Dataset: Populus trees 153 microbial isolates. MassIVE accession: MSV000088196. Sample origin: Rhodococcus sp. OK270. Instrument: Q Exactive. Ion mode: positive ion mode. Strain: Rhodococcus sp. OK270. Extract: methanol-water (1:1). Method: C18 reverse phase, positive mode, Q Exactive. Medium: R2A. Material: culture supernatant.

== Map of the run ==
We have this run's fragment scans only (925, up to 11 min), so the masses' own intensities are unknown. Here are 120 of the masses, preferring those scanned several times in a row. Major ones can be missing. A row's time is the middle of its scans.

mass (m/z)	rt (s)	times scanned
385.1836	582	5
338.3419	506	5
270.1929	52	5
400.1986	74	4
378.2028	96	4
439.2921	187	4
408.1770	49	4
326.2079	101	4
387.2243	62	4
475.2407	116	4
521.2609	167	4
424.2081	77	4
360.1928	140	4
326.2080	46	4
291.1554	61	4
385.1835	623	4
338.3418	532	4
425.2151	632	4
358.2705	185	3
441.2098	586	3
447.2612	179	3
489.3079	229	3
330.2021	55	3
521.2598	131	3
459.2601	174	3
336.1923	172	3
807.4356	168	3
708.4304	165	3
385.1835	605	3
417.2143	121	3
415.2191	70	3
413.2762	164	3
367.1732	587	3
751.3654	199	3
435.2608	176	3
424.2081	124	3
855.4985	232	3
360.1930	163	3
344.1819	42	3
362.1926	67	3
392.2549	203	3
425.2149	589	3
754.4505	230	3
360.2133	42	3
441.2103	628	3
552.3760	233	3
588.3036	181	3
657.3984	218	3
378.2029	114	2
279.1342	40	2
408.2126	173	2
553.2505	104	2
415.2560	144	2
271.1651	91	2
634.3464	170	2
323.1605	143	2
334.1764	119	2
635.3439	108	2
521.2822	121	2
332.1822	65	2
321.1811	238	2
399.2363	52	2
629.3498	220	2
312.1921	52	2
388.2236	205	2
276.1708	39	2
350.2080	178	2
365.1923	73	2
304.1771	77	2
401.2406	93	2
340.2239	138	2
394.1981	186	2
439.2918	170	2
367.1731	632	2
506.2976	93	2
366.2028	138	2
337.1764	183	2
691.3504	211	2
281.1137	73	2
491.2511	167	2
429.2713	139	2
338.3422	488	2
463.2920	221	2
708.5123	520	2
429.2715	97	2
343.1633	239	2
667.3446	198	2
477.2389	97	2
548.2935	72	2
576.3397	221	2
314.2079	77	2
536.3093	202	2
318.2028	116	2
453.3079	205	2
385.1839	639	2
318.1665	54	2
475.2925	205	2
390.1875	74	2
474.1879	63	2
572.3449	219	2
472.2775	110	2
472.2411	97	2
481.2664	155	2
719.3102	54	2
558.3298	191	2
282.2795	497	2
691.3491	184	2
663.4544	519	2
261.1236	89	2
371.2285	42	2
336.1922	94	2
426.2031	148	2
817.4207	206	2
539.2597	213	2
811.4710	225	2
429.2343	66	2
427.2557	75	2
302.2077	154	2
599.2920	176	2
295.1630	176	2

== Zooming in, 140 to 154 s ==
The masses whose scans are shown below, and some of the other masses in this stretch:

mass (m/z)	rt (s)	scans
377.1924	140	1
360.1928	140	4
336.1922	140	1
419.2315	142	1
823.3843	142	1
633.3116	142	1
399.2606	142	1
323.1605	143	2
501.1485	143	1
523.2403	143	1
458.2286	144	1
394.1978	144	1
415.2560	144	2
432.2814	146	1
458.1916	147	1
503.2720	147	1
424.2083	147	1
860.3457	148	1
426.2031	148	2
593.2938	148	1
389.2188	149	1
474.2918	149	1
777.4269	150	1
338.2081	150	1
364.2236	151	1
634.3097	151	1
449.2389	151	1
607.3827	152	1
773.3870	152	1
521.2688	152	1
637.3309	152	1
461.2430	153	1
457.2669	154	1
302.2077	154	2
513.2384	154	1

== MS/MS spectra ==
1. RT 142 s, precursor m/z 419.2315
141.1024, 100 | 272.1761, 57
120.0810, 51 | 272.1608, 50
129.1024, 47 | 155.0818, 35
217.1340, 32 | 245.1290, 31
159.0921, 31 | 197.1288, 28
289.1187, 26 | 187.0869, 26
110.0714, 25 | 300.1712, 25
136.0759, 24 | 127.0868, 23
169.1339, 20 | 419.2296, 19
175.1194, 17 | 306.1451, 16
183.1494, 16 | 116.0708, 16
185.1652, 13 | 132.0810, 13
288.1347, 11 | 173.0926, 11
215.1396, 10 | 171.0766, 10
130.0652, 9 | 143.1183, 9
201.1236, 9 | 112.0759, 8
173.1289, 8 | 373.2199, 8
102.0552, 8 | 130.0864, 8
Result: Likely formula C21H30N4O5 ([M+H]+, ion C21H31N4O5+). (p = 0.98).
Assigned peaks: m/z 102.0552 C4H8NO2+ | m/z 110.0714 C5H8N3+ | m/z 112.0759 C6H10NO+ | m/z 116.0708 C5H10NO2+ | m/z 127.0868 C6H11N2O+ | m/z 130.0652 C9H8N+ | m/z 130.0864 C6H12NO2+ | m/z 132.0810 C9H10N+ | m/z 141.1024 C7H13N2O+ | m/z 143.1183 C7H15N2O+ | m/z 155.0818 C7H11N2O2+ | m/z 159.0921 C10H11N2+ | m/z 169.1339 C9H17N2O+ | m/z 171.0766 C7H11N2O3+ | m/z 173.0926 C7H13N2O3+ | m/z 173.1289 C8H17N2O2+ | m/z 175.1194 C6H15N4O2+ | m/z 183.1494 C10H19N2O+ | m/z 185.1652 C10H21N2O+ | m/z 187.0869 C11H11N2O+ | m/z 197.1288 C10H17N2O2+ | m/z 201.1236 C9H17N2O3+ | m/z 215.1396 C10H19N2O3+ | m/z 217.1340 C13H17N2O+ | m/z 245.1290 C14H17N2O2+ | m/z 272.1608 C12H22N3O4+ | m/z 272.1761 C16H22N3O+ | m/z 288.1347 C15H18N3O3+ | m/z 289.1187 C15H17N2O4+ | m/z 300.1712 C17H22N3O2+ | m/z 306.1451 C15H20N3O4+ | m/z 419.2296 C21H31N4O5+ precursor

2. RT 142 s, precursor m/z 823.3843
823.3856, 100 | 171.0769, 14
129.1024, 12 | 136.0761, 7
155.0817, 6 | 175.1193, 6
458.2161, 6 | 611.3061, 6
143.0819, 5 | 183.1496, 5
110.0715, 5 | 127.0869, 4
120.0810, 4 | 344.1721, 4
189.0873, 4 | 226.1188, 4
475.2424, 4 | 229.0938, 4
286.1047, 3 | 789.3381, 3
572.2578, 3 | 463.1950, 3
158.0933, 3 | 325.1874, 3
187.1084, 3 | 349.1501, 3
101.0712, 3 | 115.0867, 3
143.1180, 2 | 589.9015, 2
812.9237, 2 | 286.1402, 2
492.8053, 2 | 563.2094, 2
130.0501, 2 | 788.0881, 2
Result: Small ions: 171.0769 C7H11N2O3+, 155.0817 C7H11N2O2+, 143.1180 C7H15N2O+, 143.0819 C6H11N2O2+, 130.0501 C5H8NO3+, 127.0869 C6H11N2O+, 115.0867 C5H11N2O+, 110.0715 C5H8N3+, 101.0712 C4H9N2O+. Commonly read as 110.0715 (histidine immonium), though other structures fit.

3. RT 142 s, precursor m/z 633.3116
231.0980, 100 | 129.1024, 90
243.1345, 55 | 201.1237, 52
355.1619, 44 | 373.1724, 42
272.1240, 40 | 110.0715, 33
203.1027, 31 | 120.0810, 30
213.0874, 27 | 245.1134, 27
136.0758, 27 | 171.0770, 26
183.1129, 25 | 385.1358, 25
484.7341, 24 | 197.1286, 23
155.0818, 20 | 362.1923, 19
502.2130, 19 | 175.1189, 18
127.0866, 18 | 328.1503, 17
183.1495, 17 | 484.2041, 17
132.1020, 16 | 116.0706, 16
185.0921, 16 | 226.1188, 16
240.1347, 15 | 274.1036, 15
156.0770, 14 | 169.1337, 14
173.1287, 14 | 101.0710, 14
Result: Small ions: 173.1287 C8H17N2O2+, 171.0770 C7H11N2O3+, 169.1337 C9H17N2O+, 156.0770 C6H10N3O2+, 155.0818 C7H11N2O2+, 132.1020 C6H14NO2+, 127.0866 C6H11N2O+, 116.0706 C5H10NO2+, 110.0715 C5H8N3+, 101.0710 C4H9N2O+. Commonly read as 110.0715 (histidine immonium), though other structures fit.

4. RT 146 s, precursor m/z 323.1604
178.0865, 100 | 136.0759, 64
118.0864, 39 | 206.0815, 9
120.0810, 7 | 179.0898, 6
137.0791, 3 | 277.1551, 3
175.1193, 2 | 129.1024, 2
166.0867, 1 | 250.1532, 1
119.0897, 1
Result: Likely formula C16H22N2O5 ([M+H]+, ion C16H23N2O5+). (p = 1.00). Likely class: Carboxylic acids and derivatives.
Assigned peaks: m/z 118.0864 C5H12NO2+ | m/z 178.0865 C10H12NO2+ | m/z 206.0815 C11H12NO3+

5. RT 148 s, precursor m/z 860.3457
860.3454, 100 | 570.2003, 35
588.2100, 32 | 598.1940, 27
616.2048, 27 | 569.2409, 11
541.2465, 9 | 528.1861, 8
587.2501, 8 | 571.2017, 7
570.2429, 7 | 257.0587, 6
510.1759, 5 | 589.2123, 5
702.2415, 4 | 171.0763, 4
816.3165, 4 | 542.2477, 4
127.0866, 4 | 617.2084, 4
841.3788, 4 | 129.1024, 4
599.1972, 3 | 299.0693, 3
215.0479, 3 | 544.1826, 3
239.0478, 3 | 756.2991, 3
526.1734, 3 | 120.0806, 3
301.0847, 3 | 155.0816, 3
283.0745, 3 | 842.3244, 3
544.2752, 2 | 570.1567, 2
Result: Small ions: 171.0763 C7H11N2O3+, 155.0816 C7H11N2O2+, 127.0866 C6H11N2O+.

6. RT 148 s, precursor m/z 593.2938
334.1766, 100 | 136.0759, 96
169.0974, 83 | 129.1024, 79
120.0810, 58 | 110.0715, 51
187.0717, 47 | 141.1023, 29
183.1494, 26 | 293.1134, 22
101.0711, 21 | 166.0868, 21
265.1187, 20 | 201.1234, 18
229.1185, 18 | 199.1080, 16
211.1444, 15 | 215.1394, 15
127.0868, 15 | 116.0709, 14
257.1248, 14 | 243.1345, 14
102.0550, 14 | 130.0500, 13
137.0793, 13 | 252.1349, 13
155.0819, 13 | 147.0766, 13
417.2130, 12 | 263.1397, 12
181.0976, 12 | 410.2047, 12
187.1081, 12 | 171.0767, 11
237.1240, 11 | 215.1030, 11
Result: Tentative composition C27H41N6O9+. A better scan would help confirm this. (p = 0.78).
Structure candidates for C27H40N6O9 [M+H]+, most likely first: CC(C)CC(NC(=O)C(Cc1ccccc1)NC(=O)C(CCC(N)=O)NC(=O)C(C)N)C(=O)NC(CC(=O)O)C(=O)O (in silico): 7% | CCC(C)C(NC(=O)C(N)Cc1ccccc1)C(=O)NC(CCC(N)=O)C(=O)NC(C)C(=O)NC(CC(=O)O)C(=O)O (in silico): 5% | other: 88%
Assigned peaks: m/z 101.0711 C4H9N2O+ | m/z 102.0550 C4H8NO2+ | m/z 110.0715 C5H8N3+ | m/z 116.0709 C5H10NO2+ | m/z 127.0868 C6H11N2O+ | m/z 130.0500 C5H8NO3+ | m/z 141.1023 C7H13N2O+ | m/z 147.0766 C5H11N2O3+ | m/z 155.0819 C7H11N2O2+ | m/z 166.0868 C9H12NO2+ | m/z 169.0974 C8H13N2O2+ | m/z 171.0767 C7H11N2O3+ | m/z 181.0976 C9H13N2O2+ | m/z 183.1494 C10H19N2O+ | m/z 187.0717 C7H11N2O4+ | m/z 187.1081 C8H15N2O3+ | m/z 199.1080 C9H15N2O3+ | m/z 201.1234 C9H17N2O3+ | m/z 211.1444 C11H19N2O2+ | m/z 215.1030 C9H15N2O4+ | m/z 215.1394 C10H19N2O3+ | m/z 229.1185 C10H17N2O4+ | m/z 237.1240 C12H17N2O3+ | m/z 252.1349 C12H18N3O3+ | m/z 257.1248 C10H17N4O4+ | m/z 263.1397 C14H19N2O3+ | m/z 265.1187 C13H17N2O4+ | m/z 293.1134 C14H17N2O5+ | m/z 334.1766 C17H24N3O4+ | m/z 410.2047 C18H28N5O6+

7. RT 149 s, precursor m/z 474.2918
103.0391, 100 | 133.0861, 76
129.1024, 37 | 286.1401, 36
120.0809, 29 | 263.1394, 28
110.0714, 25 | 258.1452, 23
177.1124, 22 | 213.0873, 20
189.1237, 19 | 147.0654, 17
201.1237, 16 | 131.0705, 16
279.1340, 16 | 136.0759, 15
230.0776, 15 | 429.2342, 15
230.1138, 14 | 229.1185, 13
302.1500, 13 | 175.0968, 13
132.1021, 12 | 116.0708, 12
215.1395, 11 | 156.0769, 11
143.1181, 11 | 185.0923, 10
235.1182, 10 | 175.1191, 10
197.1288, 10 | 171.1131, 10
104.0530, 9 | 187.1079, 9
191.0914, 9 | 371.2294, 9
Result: Likely formula C21H39N5O7 ([M+H]+, ion C21H40N5O7+). A better scan would help confirm this. (p = 0.89).
Assigned peaks: m/z 103.0391 C4H7O3+ | m/z 110.0714 C5H8N3+ | m/z 116.0708 C5H10NO2+ | m/z 131.0705 C6H11O3+ | m/z 132.1021 C6H14NO2+ | m/z 133.0861 C6H13O3+ | m/z 143.1181 C7H15N2O+ | m/z 147.0654 C6H11O4+ | m/z 156.0769 C6H10N3O2+ | m/z 171.1131 C8H15N2O2+ | m/z 175.0968 C8H15O4+ | m/z 175.1191 C6H15N4O2+ | m/z 177.1124 C8H17O4+ | m/z 185.0923 C8H13N2O3+ | m/z 187.1079 C8H15N2O3+ | m/z 189.1237 C8H17N2O3+ | m/z 191.0914 C8H15O5+ | m/z 197.1288 C10H17N2O2+ | m/z 201.1237 C9H17N2O3+ | m/z 213.0873 C9H13N2O4+ | m/z 215.1395 C10H19N2O3+ | m/z 229.1185 C10H17N2O4+ | m/z 230.0776 C8H12N3O5+ | m/z 230.1138 C9H16N3O4+ | m/z 258.1452 C11H20N3O4+ | m/z 286.1401 C12H20N3O5+ | m/z 371.2294 C17H31N4O5+ | m/z 429.2342 C19H33N4O7+ (loss of C2H7N)

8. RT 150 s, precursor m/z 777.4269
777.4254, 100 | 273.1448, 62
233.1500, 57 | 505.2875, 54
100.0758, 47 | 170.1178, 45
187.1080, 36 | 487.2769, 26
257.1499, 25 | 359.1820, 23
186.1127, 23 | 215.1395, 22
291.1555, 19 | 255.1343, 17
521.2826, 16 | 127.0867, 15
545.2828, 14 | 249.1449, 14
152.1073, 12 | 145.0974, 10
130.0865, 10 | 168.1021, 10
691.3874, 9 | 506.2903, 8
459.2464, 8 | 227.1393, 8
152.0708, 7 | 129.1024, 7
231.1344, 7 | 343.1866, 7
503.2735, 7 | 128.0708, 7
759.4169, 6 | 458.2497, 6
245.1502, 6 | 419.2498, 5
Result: Precursor loses H2O to 759.4169. Small ions: 170.1178 C9H16NO2+, 152.1073 C9H14NO+, 152.0708 C8H10NO2+, 145.0974 C6H13N2O2+, 130.0865 C6H12NO2+, 128.0708 C6H10NO2+, 127.0867 C6H11N2O+, 100.0758 C5H10NO+.

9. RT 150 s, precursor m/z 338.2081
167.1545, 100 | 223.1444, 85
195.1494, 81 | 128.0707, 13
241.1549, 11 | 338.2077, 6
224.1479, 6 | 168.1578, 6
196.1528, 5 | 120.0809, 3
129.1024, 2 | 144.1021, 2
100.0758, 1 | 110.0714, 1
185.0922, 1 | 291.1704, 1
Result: Likely formula C17H27N3O4 ([M+H]+, ion C17H28N3O4+). (p = 0.89). Likely class: Carboxylic acids and derivatives.
Assigned peaks: m/z 128.0707 C6H10NO2+ | m/z 167.1545 C10H19N2+ | m/z 195.1494 C11H19N2O+ | m/z 223.1444 C12H19N2O2+ | m/z 241.1549 C12H21N2O3+ (loss of C5H7NO) | m/z 338.2077 C17H28N3O4+ precursor

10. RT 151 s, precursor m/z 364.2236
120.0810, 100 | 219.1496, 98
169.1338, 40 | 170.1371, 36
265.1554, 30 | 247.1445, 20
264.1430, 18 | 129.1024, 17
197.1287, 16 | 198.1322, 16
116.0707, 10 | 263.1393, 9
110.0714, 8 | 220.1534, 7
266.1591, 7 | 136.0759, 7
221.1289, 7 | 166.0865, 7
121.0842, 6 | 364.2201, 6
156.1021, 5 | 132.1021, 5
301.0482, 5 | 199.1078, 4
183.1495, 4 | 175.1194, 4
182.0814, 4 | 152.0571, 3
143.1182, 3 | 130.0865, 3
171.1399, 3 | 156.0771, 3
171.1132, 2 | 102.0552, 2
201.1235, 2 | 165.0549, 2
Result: Likely formula C19H29N3O4 ([M+H]+, ion C19H30N3O4+). (p = 0.74).
Structure candidates for C19H29N3O4 [M+H]+, most likely first: Val-Phe-Val, CC(C)C(N)C(=O)NC(Cc1ccccc1)C(=O)NC(C(=O)O)C(C)C: 20% | Phe-Val-Val, CC(C)C(NC(=O)C(NC(=O)C(N)Cc1ccccc1)C(C)C)C(=O)O: 20% | CCCC(N)C(=O)NC(Cc1ccccc1)C(=O)NC(C(=O)O)C(C)C (in silico): 3% | other: 57%
Assigned peaks: m/z 110.0714 C5H8N3+ | m/z 116.0707 C5H10NO2+ | m/z 132.1021 C6H14NO2+ | m/z 156.1021 C8H14NO2+ | m/z 166.0865 C9H12NO2+ | m/z 169.1338 C9H17N2O+ | m/z 182.0814 C9H12NO3+ | m/z 183.1495 C10H19N2O+ | m/z 197.1287 C10H17N2O2+ | m/z 199.1078 C9H15N2O3+ | m/z 219.1496 C13H19N2O+ | m/z 221.1289 C12H17N2O2+ | m/z 247.1445 C14H19N2O2+ | m/z 263.1393 C14H19N2O3+ | m/z 265.1554 C14H21N2O3+ (loss of C5H9NO) | m/z 364.2201 C19H30N3O4+ precursor

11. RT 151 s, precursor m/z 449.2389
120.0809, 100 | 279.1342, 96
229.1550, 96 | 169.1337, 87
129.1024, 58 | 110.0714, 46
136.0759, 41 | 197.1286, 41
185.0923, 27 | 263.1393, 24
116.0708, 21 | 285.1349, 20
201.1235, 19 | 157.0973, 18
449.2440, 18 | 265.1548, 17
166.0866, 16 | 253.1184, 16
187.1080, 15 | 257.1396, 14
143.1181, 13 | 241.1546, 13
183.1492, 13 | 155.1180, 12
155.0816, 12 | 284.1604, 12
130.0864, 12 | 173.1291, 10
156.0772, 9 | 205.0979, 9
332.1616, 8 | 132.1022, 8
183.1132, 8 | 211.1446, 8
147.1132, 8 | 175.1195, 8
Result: Tentative composition C22H33N4O6+. (p = 0.57).
Assigned peaks: m/z 110.0714 C5H8N3+ | m/z 116.0708 C5H10NO2+ | m/z 130.0864 C6H12NO2+ | m/z 132.1022 C6H14NO2+ | m/z 143.1181 C7H15N2O+ | m/z 147.1132 C6H15N2O2+ | m/z 155.0816 C7H11N2O2+ | m/z 155.1180 C8H15N2O+ | m/z 156.0772 C6H10N3O2+ | m/z 157.0973 C7H13N2O2+ | m/z 166.0866 C9H12NO2+ | m/z 169.1337 C9H17N2O+ | m/z 173.1291 C8H17N2O2+ | m/z 175.1195 C6H15N4O2+ | m/z 183.1132 C9H15N2O2+ | m/z 183.1492 C10H19N2O+ | m/z 185.0923 C8H13N2O3+ | m/z 187.1080 C8H15N2O3+ | m/z 197.1286 C10H17N2O2+ | m/z 201.1235 C9H17N2O3+ | m/z 205.0979 C11H13N2O2+ | m/z 211.1446 C11H19N2O2+ | m/z 229.1550 C11H21N2O3+ | m/z 241.1546 C12H21N2O3+ | m/z 253.1184 C12H17N2O4+ | m/z 263.1393 C14H19N2O3+ | m/z 265.1548 C14H21N2O3+ | m/z 279.1342 C14H19N2O4+ | m/z 284.1604 C13H22N3O4+ | m/z 285.1349 C15H17N4O2+ | m/z 332.1616 C17H22N3O4+ | m/z 449.2440 C22H33N4O6+ precursor

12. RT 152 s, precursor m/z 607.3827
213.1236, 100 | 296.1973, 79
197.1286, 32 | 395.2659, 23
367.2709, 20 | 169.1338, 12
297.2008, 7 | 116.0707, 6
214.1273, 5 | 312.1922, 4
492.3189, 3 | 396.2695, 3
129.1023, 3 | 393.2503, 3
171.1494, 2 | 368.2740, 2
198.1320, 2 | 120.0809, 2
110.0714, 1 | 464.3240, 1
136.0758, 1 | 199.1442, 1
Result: [M+H]+ of C30H50N6O7; a weak lead is CC(C)C(NC(=O)C1CCCN1)C(=O)NC(C(=O)NC(C(=O)N1CCCC1C(=O)N1CCCC1C(=O)O)C(C)C)C(C)C or something close to it. (p = 0.65). Likely class: Polypeptides.
Assigned peaks: m/z 116.0707 C5H10NO2+ | m/z 169.1338 C9H17N2O+ | m/z 197.1286 C10H17N2O2+ | m/z 213.1236 C10H17N2O3+ | m/z 296.1973 C15H26N3O3+ | m/z 312.1922 C15H26N3O4+ | m/z 367.2709 C19H35N4O3+ | m/z 395.2659 C20H35N4O4+

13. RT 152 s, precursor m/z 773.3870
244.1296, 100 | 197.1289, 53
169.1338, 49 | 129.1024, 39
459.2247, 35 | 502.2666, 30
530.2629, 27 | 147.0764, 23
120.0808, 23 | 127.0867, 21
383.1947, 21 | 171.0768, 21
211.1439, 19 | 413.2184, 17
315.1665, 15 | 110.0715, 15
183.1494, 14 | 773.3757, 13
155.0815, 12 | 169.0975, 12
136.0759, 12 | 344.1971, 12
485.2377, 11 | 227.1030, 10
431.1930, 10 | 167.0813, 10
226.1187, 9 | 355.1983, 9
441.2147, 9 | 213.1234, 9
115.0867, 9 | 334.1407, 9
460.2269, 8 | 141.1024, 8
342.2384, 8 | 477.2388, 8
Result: Small ions: 171.0768 C7H11N2O3+, 169.1338 C9H17N2O+, 169.0975 C8H13N2O2+, 155.0815 C7H11N2O2+, 147.0764 C5H11N2O3+, 141.1024 C7H13N2O+, 127.0867 C6H11N2O+, 115.0867 C5H11N2O+, 110.0715 C5H8N3+.

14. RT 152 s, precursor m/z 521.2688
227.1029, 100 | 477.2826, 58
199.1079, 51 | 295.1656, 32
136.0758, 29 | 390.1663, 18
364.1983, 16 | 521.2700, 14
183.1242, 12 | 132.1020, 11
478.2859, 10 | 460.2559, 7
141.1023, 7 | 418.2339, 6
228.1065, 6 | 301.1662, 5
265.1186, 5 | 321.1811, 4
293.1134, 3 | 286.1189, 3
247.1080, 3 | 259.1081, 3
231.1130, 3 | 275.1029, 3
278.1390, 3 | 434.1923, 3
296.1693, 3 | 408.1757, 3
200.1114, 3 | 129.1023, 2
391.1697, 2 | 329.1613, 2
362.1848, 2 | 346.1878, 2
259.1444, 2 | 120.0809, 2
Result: Tentative composition C23H41N2O11+. A better scan would help confirm this. (p = 0.53).
Assigned peaks: m/z 132.1020 C6H14NO2+ | m/z 141.1023 C7H13N2O+ | m/z 199.1079 C9H15N2O3+ | m/z 227.1029 C10H15N2O4+ | m/z 265.1186 C13H17N2O4+ | m/z 295.1656 C15H23N2O4+ | m/z 364.1983 C16H30NO8+ | m/z 390.1663 C21H26O7+• | m/z 460.2559 C22H38NO9+ (loss of CH3NO2) | m/z 477.2826 C22H41N2O9+ (loss of CO2) | m/z 521.2700 C23H41N2O11+ precursor

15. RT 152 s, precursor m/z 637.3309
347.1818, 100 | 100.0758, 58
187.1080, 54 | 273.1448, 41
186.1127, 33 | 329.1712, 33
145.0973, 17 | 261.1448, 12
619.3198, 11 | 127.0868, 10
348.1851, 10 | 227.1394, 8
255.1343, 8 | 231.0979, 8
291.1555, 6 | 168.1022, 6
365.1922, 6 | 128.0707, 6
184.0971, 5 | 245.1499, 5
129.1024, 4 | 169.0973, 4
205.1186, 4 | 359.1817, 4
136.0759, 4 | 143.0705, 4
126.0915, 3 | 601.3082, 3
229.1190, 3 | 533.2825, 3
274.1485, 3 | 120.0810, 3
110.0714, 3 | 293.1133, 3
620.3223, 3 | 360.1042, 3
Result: Precursor loses H2O to 619.3198. Small ions: 145.0973 C6H13N2O2+, 128.0707 C6H10NO2+, 127.0868 C6H11N2O+, 100.0758 C5H10NO+.

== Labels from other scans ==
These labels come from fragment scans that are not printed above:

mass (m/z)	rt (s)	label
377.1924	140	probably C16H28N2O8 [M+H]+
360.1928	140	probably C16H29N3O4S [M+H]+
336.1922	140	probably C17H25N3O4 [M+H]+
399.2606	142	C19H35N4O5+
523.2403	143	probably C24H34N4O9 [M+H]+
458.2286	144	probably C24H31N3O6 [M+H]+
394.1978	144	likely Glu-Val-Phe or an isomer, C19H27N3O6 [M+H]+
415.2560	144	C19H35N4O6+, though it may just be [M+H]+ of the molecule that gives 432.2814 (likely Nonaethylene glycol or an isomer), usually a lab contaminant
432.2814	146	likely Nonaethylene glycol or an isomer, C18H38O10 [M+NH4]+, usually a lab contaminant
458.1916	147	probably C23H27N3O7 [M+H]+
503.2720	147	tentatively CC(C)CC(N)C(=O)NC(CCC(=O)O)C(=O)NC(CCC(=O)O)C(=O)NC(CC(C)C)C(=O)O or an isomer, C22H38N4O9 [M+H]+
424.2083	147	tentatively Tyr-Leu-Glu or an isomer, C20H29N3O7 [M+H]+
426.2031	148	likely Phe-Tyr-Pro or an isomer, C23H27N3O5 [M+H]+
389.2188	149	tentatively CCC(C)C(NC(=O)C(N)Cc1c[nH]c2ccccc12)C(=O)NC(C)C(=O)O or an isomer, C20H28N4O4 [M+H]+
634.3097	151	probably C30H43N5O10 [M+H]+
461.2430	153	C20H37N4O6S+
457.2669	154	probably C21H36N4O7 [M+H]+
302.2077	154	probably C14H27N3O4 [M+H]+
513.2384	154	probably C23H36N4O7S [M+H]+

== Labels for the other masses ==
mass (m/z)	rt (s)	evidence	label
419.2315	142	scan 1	probably C21H30N4O5 [M+H]+
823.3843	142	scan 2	unlabelled
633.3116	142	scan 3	unlabelled
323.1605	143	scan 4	probably C16H22N2O5 [M+H]+
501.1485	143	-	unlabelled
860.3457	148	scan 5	unlabelled
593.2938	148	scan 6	tentatively C27H41N6O9+
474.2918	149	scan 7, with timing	probably [M+NH4]+ of the molecule that gives 457.2669 (C21H36N4O7)
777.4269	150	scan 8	unlabelled
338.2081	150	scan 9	probably C17H27N3O4 [M+H]+
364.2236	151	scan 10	probably C19H29N3O4 [M+H]+
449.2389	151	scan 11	tentatively C22H33N4O6+
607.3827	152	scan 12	tentatively CC(C)C(NC(=O)C1CCCN1)C(=O)NC(C(=O)NC(C(=O)N1CCCC1C(=O)N1CCCC1C(=O)O)C(C)C)C(C)C or an isomer, C30H50N6O7 [M+H]+
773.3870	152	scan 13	unlabelled
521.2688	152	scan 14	tentatively C23H41N2O11+
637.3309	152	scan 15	unlabelled

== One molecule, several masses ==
- At 154 s, 2 masses probably come from one molecule, C21H36N4O7: 457.2669 [M+H]+ and 474.2918 [M+NH4]+.